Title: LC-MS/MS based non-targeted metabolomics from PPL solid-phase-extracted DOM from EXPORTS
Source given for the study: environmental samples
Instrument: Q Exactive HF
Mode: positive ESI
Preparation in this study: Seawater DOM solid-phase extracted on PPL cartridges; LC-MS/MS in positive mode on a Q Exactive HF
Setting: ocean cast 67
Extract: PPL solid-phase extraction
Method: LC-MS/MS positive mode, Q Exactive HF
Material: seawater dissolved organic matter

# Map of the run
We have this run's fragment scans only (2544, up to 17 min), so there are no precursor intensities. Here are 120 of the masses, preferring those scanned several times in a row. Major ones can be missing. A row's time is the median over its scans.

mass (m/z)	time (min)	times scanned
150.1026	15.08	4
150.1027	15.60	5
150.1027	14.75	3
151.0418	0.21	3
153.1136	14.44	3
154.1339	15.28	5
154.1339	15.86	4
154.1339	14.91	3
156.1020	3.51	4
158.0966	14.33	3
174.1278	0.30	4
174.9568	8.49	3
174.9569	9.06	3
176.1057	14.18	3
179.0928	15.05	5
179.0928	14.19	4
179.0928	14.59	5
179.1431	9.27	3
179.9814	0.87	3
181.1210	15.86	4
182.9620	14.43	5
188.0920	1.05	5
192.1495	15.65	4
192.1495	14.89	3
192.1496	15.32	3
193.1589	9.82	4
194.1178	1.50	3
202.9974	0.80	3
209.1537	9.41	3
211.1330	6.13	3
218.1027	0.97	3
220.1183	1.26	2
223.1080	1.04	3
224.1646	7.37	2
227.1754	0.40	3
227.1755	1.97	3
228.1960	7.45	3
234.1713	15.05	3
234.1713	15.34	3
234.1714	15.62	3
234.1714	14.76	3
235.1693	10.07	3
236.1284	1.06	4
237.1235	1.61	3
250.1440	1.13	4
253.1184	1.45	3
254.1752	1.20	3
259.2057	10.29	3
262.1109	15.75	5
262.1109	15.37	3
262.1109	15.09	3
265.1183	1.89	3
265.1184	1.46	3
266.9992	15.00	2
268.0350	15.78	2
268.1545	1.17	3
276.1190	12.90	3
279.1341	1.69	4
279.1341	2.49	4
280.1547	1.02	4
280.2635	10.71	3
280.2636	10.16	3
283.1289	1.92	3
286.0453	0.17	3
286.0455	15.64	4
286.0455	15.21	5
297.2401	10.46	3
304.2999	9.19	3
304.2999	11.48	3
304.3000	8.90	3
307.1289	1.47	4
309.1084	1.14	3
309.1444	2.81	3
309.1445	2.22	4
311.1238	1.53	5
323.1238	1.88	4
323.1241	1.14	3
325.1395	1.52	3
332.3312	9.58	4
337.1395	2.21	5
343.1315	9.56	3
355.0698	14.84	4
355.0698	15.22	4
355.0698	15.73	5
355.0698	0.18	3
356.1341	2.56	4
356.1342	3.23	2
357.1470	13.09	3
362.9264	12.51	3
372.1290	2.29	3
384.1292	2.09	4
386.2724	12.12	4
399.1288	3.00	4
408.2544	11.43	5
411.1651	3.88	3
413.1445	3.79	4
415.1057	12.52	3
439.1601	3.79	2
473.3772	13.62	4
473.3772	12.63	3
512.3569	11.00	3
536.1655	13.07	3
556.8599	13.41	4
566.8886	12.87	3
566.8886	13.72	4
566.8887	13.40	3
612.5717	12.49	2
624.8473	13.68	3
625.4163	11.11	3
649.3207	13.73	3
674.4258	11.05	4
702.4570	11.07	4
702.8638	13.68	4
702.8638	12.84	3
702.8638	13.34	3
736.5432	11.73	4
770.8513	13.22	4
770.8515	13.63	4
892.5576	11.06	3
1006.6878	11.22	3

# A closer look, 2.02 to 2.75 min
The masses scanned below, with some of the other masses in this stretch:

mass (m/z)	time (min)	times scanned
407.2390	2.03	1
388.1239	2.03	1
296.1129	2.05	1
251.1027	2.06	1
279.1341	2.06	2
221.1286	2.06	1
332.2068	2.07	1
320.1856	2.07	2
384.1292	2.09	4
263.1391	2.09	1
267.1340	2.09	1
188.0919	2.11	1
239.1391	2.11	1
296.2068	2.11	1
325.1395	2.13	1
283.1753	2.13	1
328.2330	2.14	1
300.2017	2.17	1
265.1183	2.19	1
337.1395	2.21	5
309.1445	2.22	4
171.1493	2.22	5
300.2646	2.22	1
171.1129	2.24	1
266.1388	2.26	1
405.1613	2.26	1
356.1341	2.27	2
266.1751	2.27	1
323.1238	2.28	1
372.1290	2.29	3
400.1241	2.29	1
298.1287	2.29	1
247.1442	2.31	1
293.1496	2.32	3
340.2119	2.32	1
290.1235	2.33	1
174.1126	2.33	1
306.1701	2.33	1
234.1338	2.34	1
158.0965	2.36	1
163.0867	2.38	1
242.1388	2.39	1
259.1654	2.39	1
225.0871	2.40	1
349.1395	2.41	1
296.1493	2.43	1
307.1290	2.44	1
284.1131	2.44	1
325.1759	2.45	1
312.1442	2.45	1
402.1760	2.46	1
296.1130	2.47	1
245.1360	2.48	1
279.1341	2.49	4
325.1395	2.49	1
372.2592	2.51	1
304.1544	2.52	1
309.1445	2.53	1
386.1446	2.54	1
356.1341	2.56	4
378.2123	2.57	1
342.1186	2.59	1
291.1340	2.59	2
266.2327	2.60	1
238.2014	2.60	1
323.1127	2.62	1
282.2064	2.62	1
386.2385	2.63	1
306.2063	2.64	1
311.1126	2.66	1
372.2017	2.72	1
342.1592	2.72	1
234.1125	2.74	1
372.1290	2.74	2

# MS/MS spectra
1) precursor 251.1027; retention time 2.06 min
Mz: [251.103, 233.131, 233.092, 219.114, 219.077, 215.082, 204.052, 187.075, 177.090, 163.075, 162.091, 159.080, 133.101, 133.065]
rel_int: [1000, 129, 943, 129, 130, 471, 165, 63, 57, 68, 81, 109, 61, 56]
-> The ion is C12H15N2O4+.

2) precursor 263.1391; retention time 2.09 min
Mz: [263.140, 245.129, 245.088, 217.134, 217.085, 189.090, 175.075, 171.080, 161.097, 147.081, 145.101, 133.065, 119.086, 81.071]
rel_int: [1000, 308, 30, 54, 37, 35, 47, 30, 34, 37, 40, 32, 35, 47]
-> The ion is C14H19N2O3+.

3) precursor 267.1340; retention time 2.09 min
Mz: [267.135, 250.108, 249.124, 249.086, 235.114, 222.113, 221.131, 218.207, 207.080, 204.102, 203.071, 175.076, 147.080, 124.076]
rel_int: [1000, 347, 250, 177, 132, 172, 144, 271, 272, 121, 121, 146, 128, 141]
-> The ion is C13H19N2O4+.

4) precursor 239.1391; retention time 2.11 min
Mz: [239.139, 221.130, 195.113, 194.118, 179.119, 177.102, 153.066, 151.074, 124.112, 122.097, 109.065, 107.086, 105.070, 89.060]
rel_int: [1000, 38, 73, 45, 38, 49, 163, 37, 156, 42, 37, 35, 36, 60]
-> The ion is C12H19N2O3+.

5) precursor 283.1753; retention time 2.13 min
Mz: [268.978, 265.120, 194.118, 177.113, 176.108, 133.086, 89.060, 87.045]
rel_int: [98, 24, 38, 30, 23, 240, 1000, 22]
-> Assigned product ions: 133.086 C6H13O3+, 89.060 C4H9O2+. [M+H]+ of C12H26O7, probably Hexaethylene glycol, OCCOCCOCCOCCOCCOCCO. Likely class: Organooxygen compounds.
Candidates for C12H26O7 [M+H]+, with the chance of each: Hexaethylene glycol, OCCOCCOCCOCCOCCOCCO 0.82 | other 0.18

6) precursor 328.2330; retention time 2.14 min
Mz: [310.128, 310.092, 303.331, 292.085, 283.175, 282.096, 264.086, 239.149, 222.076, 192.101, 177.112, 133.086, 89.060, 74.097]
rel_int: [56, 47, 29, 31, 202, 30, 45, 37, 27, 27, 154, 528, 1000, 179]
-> Fragment formulas: 283.175 C12H27O7+, 177.112 C8H17O4+, 133.086 C6H13O3+, 89.060 C4H9O2+. Likely formula C14H30O7 ([M+NH4]+, ion C14H34NO7+).
Candidates for C14H30O7 [M+NH4]+, with the chance of each: CCOCCOCCOCCOCCOCCOCCO 0.48 | CCC(O)COCCOCCOCCOCCOCCO 0.03 | other 0.49

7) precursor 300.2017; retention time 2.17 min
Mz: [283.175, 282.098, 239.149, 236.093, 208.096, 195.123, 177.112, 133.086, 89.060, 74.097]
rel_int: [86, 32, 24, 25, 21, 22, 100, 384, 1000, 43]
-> Comes out with scan 5, and the two masses fit one molecule, C12H26O7, as [M+H]+ there and [M+NH4]+ here. Assigned ions: 133.086 C6H13O3+, 89.060 C4H9O2+. Hexaethylene glycol, OCCOCCOCCOCCOCCOCCO; C12H26O7, [M+NH4]+. No standard was run. Likely class: Organooxygen compounds.
Candidates for C12H26O7 [M+NH4]+, with the chance of each: Hexaethylene glycol, OCCOCCOCCOCCOCCOCCO 0.93 | other 0.07

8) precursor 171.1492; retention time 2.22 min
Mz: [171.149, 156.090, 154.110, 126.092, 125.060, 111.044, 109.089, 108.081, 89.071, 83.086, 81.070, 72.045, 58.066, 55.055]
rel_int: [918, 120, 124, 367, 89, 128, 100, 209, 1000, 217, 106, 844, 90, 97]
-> Peaks explained: 126.092 C7H12NO+, 89.071 C3H9N2O+, 83.086 C6H11+, 72.045 C3H6NO+. Likely formula C9H18N2O ([M+H]+, ion C9H19N2O+).

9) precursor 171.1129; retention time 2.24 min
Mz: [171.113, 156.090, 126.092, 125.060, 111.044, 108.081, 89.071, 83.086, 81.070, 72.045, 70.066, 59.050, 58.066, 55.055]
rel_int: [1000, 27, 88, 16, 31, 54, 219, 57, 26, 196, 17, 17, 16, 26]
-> The ion is C8H15N2O2+.

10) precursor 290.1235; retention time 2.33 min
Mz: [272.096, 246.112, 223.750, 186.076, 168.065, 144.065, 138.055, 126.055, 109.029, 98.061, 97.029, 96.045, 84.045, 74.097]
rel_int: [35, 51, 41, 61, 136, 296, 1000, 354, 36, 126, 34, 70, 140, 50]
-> Fragments: 138.055 C7H8NO2+, 126.055 C6H8NO2+. The ion is C12H20NO7+.
Candidates for C12H19NO7 [M+H]+, with the chance of each: C=C(C)C(=O)OC1OC(CO)C(O)C(O)C1NC(C)=O 0.13 | CC(=O)N(C(=O)C1CC1)C1C(O)OC(CO)C(O)C1O (in silico) 0.04 | C=C(C)C(=O)OCC1OC(O)C(NC(C)=O)C(O)C1O 0.03 | other 0.80

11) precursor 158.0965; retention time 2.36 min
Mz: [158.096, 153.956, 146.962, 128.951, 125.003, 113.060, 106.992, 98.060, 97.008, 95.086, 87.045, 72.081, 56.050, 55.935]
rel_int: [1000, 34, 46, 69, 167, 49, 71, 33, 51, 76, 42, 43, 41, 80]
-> Best ion formula, uncertain: C11H12N+. May be an in-source fragment.

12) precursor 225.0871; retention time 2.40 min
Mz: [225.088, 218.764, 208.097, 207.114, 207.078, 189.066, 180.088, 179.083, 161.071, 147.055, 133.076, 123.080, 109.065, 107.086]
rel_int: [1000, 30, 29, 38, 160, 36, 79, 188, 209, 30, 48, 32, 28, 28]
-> The ion is C10H13N2O4+.
Candidates for C10H12N2O4 [M+H]+, with the chance of each: 3-[5-(2-carboxyethyl)pyrazin-2-yl]propanoic acid, O=C(O)CCc1cnc(CCC(=O)O)cn1 0.21 | other 0.79

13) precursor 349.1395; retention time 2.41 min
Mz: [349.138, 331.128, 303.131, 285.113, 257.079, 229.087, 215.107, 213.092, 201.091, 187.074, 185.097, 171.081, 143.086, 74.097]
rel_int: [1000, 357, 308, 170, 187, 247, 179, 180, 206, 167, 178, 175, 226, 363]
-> Best ion formula, uncertain: C17H21N2O6+. Another ion of the same compound would help confirm this.

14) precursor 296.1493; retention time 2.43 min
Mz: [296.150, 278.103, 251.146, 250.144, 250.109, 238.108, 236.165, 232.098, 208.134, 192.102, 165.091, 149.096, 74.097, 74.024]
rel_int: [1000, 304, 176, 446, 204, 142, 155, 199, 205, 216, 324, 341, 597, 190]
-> Assigned product ions: 250.144 C14H20NO3+, 208.134 C12H18NO2+, 192.102 C11H14NO2+, 165.091 C10H13O2+, 149.096 C10H13O+, 74.097 C4H12N+. Likely formula C15H21NO5 ([M+H]+, ion C15H22NO5+).

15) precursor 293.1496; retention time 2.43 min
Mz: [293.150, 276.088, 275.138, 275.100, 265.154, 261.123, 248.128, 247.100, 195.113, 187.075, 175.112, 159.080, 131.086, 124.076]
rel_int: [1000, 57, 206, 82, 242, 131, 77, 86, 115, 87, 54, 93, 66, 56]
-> Precursor loses CH4O to 261.123, CH3NO to 248.128. The ion is C15H21N2O4+. This scan alone may not settle the call.
Candidates for C15H20N2O4 [M+H]+, with the chance of each: Epiderstatin, CC1CC(C)C(O)=NC1=CC(=O)CC1CC(=O)N=C(O)C1 0.16 | Bripiodionen, CC(C)C1OC(=C2C(=O)C(CC(N)=O)N=C2O)C=CC1C 0.06 | other 0.78

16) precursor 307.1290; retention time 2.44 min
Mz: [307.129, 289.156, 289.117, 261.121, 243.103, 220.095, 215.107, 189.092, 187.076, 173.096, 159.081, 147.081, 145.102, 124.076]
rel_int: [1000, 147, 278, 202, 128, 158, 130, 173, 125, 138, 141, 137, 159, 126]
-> Best ion formula, uncertain: C15H19N2O5+. This scan alone may not settle the call.
Candidates for C15H18N2O5 [M+H]+, with the chance of each: COc1ccc(CCN2C(=O)NC(CCC(=O)O)C2=O)cc1 0.11 | other 0.89

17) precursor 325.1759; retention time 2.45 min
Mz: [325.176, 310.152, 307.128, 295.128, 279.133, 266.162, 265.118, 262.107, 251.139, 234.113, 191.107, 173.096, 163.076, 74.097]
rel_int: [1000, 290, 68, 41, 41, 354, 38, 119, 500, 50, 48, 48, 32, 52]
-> Reads as calcium adduct ion (CaC10H29N4O5+).

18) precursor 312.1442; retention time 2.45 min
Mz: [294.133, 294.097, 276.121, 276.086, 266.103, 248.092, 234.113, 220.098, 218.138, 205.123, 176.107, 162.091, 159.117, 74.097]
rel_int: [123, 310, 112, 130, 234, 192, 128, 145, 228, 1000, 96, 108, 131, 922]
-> Fragment formulas: 205.123 C13H17O2+, 74.097 C4H12N+. The ion is C15H22NO6+.
Candidates for C15H21NO6 [M+H]+, with the chance of each: Domoic acid, CC(=CC=CC(C)C(=O)O)C1CNC(C(=O)O)C1CC(=O)O 0.09 | CC(C)CC(NC(Cc1ccc(O)c(O)c1)C(=O)O)C(=O)O 0.06 | O=C(O)CC(C(=O)O)N(C(=O)C1CCCCC1)C(=O)C1CC1 (in silico) 0.03 | other 0.82

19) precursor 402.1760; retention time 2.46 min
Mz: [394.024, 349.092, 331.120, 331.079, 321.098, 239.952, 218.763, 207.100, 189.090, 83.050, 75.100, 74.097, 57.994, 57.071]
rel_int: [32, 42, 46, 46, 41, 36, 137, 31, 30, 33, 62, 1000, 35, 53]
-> Fragments with one fitting formula: 74.097 C4H12N+. Candidate ion formulas, none certain: C18H28NO9+, score 0.23. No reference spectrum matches.

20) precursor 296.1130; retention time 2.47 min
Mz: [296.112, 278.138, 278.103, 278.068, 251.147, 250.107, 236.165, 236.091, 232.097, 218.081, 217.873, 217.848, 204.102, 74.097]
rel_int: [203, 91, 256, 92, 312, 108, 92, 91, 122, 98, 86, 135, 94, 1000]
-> Precursor loses H2O to 278.103, CH2O2 + H2O to 232.097. The ion is C14H18NO6+. This scan alone may not settle the call.
Candidates for C14H17NO6 [M+H]+, with the chance of each: O=C(O)CCC(C(=O)O)N1C(=O)C2C3CCC(C3)C2C1=O 0.15 | other 0.85

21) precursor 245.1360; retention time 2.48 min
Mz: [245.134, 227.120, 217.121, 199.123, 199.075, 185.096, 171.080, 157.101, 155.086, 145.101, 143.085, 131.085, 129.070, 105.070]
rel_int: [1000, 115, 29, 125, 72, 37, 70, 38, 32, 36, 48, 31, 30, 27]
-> Fragments with one fitting formula: 155.086 C12H11+, 129.070 C10H9+, 105.070 C8H9+. Formula: undetermined. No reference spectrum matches.

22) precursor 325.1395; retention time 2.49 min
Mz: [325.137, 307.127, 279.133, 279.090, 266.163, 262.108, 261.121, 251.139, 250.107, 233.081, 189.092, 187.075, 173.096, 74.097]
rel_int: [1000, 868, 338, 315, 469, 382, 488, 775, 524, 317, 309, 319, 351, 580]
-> Precursor loses C2H2O3 to 251.139, C2H5NO2 to 250.107. Peaks explained: 262.108 C14H16NO4+, 187.075 C12H11O2+, 173.096 C12H13O+, 74.097 C4H12N+. Best ion formula, uncertain: C15H21N2O6+.

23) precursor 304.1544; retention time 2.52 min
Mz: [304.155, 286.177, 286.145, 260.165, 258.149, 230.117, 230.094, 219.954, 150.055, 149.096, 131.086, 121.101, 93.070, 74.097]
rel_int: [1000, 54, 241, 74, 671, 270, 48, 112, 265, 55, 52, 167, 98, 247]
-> Assigned ions: 258.149 C16H20NO2+, 150.055 C8H8NO2+, 74.097 C4H12N+. Likely formula C17H21NO4 ([M+H]+, ion C17H22NO4+).

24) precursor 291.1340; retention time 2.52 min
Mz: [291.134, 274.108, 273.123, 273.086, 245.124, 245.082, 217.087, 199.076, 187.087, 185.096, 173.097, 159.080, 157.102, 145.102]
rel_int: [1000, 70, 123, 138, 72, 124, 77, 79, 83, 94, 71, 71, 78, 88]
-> Precursor loses NH3 to 274.108. Fragments: 245.082 C14H13O4+, 185.096 C13H13O+. Best ion formula, uncertain: C15H19N2O4+.

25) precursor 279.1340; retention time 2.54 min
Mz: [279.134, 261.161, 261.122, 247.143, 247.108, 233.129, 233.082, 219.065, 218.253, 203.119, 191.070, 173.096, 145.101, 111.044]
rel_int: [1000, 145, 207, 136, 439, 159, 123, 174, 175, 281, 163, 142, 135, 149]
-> Precursor loses CH4O to 247.108, CH2O2 to 233.129. Best ion formula, uncertain: C14H19N2O4+.

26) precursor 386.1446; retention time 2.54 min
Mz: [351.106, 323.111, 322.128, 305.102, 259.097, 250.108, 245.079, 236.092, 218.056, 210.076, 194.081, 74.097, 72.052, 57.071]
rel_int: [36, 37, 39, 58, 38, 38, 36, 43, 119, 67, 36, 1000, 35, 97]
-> Best ion formula, uncertain: C17H24NO9+. Another ion of the same compound would help confirm this.

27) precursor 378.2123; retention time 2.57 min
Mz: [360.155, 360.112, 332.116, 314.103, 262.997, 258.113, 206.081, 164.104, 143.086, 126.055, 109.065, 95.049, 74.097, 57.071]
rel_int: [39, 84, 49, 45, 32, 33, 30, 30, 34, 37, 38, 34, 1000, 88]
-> Fragments with one fitting formula: 74.097 C4H12N+, 57.071 C4H9+. Candidate ion formulas, none certain: C17H32NO8+, score 0.33. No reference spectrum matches.

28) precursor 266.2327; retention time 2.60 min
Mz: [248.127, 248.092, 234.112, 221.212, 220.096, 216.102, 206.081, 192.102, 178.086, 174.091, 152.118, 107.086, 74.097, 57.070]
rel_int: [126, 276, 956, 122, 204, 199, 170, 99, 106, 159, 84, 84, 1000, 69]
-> Precursor loses CH3NO to 221.212. Best ion formula, uncertain: C13H32NO4+. The call may need more than this one scan.

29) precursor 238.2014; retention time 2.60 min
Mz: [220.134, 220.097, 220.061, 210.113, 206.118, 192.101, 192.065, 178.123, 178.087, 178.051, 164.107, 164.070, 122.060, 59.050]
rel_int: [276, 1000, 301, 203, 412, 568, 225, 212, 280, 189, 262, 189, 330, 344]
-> Formula: undetermined. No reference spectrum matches.

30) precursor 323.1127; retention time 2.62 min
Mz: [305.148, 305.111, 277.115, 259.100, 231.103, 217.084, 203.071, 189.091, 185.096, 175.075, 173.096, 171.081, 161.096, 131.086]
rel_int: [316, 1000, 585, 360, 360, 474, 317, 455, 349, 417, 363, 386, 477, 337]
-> Fragments with one fitting formula: 173.096 C12H13O+, 171.081 C12H11O+, 131.086 C10H11+. Formula: undetermined. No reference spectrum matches.

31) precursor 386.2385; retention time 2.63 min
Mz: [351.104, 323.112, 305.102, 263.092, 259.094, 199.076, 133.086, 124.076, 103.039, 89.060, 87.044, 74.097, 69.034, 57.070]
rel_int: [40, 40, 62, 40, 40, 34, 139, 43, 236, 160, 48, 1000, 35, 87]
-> Fragments: 133.086 C6H13O3+, 103.039 C4H7O3+, 89.060 C4H9O2+, 57.070 C4H9+. Best ion formula, uncertain: C16H36NO9+.

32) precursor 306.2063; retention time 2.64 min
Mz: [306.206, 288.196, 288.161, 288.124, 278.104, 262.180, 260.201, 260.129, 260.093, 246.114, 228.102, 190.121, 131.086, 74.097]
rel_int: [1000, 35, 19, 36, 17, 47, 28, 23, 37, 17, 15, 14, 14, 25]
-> Precursor loses H2O to 288.196, CH2O2 to 260.201. Fragment formulas: 288.196 C18H26NO2+, 260.201 C17H26NO+, 131.086 C10H11+, 74.097 C4H12N+. The ion is C18H28NO3+.

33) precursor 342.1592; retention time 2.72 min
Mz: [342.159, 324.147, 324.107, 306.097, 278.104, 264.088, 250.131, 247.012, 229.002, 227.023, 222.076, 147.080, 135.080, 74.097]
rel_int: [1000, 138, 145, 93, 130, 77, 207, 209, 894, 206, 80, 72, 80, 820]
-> Fragments with one fitting formula: 74.097 C4H12N+. Formula: undetermined. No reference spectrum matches.

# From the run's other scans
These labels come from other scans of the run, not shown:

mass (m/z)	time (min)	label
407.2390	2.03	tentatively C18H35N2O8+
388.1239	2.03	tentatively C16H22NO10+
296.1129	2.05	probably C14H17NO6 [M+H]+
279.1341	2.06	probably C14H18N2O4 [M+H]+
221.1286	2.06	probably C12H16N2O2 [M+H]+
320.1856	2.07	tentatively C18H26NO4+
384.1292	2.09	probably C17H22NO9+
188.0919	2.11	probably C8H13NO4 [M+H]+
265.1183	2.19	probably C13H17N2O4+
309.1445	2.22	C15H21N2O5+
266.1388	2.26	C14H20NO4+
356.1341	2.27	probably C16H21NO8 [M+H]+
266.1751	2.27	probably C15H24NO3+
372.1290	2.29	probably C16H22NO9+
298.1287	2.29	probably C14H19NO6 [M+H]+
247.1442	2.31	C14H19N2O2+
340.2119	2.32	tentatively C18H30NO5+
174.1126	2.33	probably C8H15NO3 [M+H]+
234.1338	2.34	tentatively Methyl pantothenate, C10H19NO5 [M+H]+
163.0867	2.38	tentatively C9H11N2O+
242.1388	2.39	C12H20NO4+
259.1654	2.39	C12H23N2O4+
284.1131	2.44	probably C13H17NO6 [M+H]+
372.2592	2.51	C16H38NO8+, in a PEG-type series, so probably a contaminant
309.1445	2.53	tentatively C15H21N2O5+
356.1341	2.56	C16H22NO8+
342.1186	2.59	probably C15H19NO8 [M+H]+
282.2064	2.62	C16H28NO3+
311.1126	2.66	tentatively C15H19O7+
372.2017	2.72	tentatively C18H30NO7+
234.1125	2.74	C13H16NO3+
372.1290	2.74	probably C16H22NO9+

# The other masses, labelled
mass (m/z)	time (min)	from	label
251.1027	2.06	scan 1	C12H15N2O4+
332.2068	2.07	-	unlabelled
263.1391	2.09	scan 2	C14H19N2O3+
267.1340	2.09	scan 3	C13H19N2O4+
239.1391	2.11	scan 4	C12H19N2O3+
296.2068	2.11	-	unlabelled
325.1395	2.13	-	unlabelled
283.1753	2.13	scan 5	likely Hexaethylene glycol, C12H26O7 [M+H]+, usually a lab contaminant
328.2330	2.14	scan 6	probably C14H30O7 [M+NH4]+, in a PEG-type series, so probably a contaminant
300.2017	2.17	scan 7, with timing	probably [M+NH4]+ of the molecule that gives 283.1753 (likely Hexaethylene glycol), usually a lab contaminant
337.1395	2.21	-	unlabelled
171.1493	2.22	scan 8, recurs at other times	probably C9H18N2O [M+H]+ (perhaps background, or a peak's tail)
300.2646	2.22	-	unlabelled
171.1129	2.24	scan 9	C8H15N2O2+
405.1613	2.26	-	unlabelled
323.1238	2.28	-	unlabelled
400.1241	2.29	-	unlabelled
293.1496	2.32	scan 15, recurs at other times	probably C15H21N2O4+ (perhaps background, or a peak's tail)
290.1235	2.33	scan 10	C12H20NO7+
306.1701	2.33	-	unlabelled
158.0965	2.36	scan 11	tentatively C11H12N+
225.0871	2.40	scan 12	C10H13N2O4+
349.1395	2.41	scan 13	tentatively C17H21N2O6+
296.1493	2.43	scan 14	probably C15H21NO5 [M+H]+
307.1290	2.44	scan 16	tentatively C15H19N2O5+
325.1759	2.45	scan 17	probably a calcium adduct ion
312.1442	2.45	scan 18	C15H22NO6+
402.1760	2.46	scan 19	unlabelled
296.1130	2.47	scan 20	probably C14H18NO6+
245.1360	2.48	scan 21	unlabelled
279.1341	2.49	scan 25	tentatively C14H19N2O4+
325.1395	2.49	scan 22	tentatively C15H21N2O6+
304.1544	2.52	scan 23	probably C17H21NO4 [M+H]+
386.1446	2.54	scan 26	tentatively C17H24NO9+
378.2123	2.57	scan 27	unlabelled
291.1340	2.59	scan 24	tentatively C15H19N2O4+
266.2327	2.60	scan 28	tentatively C13H32NO4+
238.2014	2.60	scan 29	unlabelled
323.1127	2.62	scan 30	unlabelled
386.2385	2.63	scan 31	tentatively C16H36NO9+
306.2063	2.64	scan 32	probably C18H28NO3+
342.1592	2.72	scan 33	unlabelled

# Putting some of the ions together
- At 2.13 min, 2 masses probably come from one molecule, likely Hexaethylene glycol (C12H26O7), usually a lab contaminant: 283.1753 [M+H]+ and 300.2017 [M+NH4]+.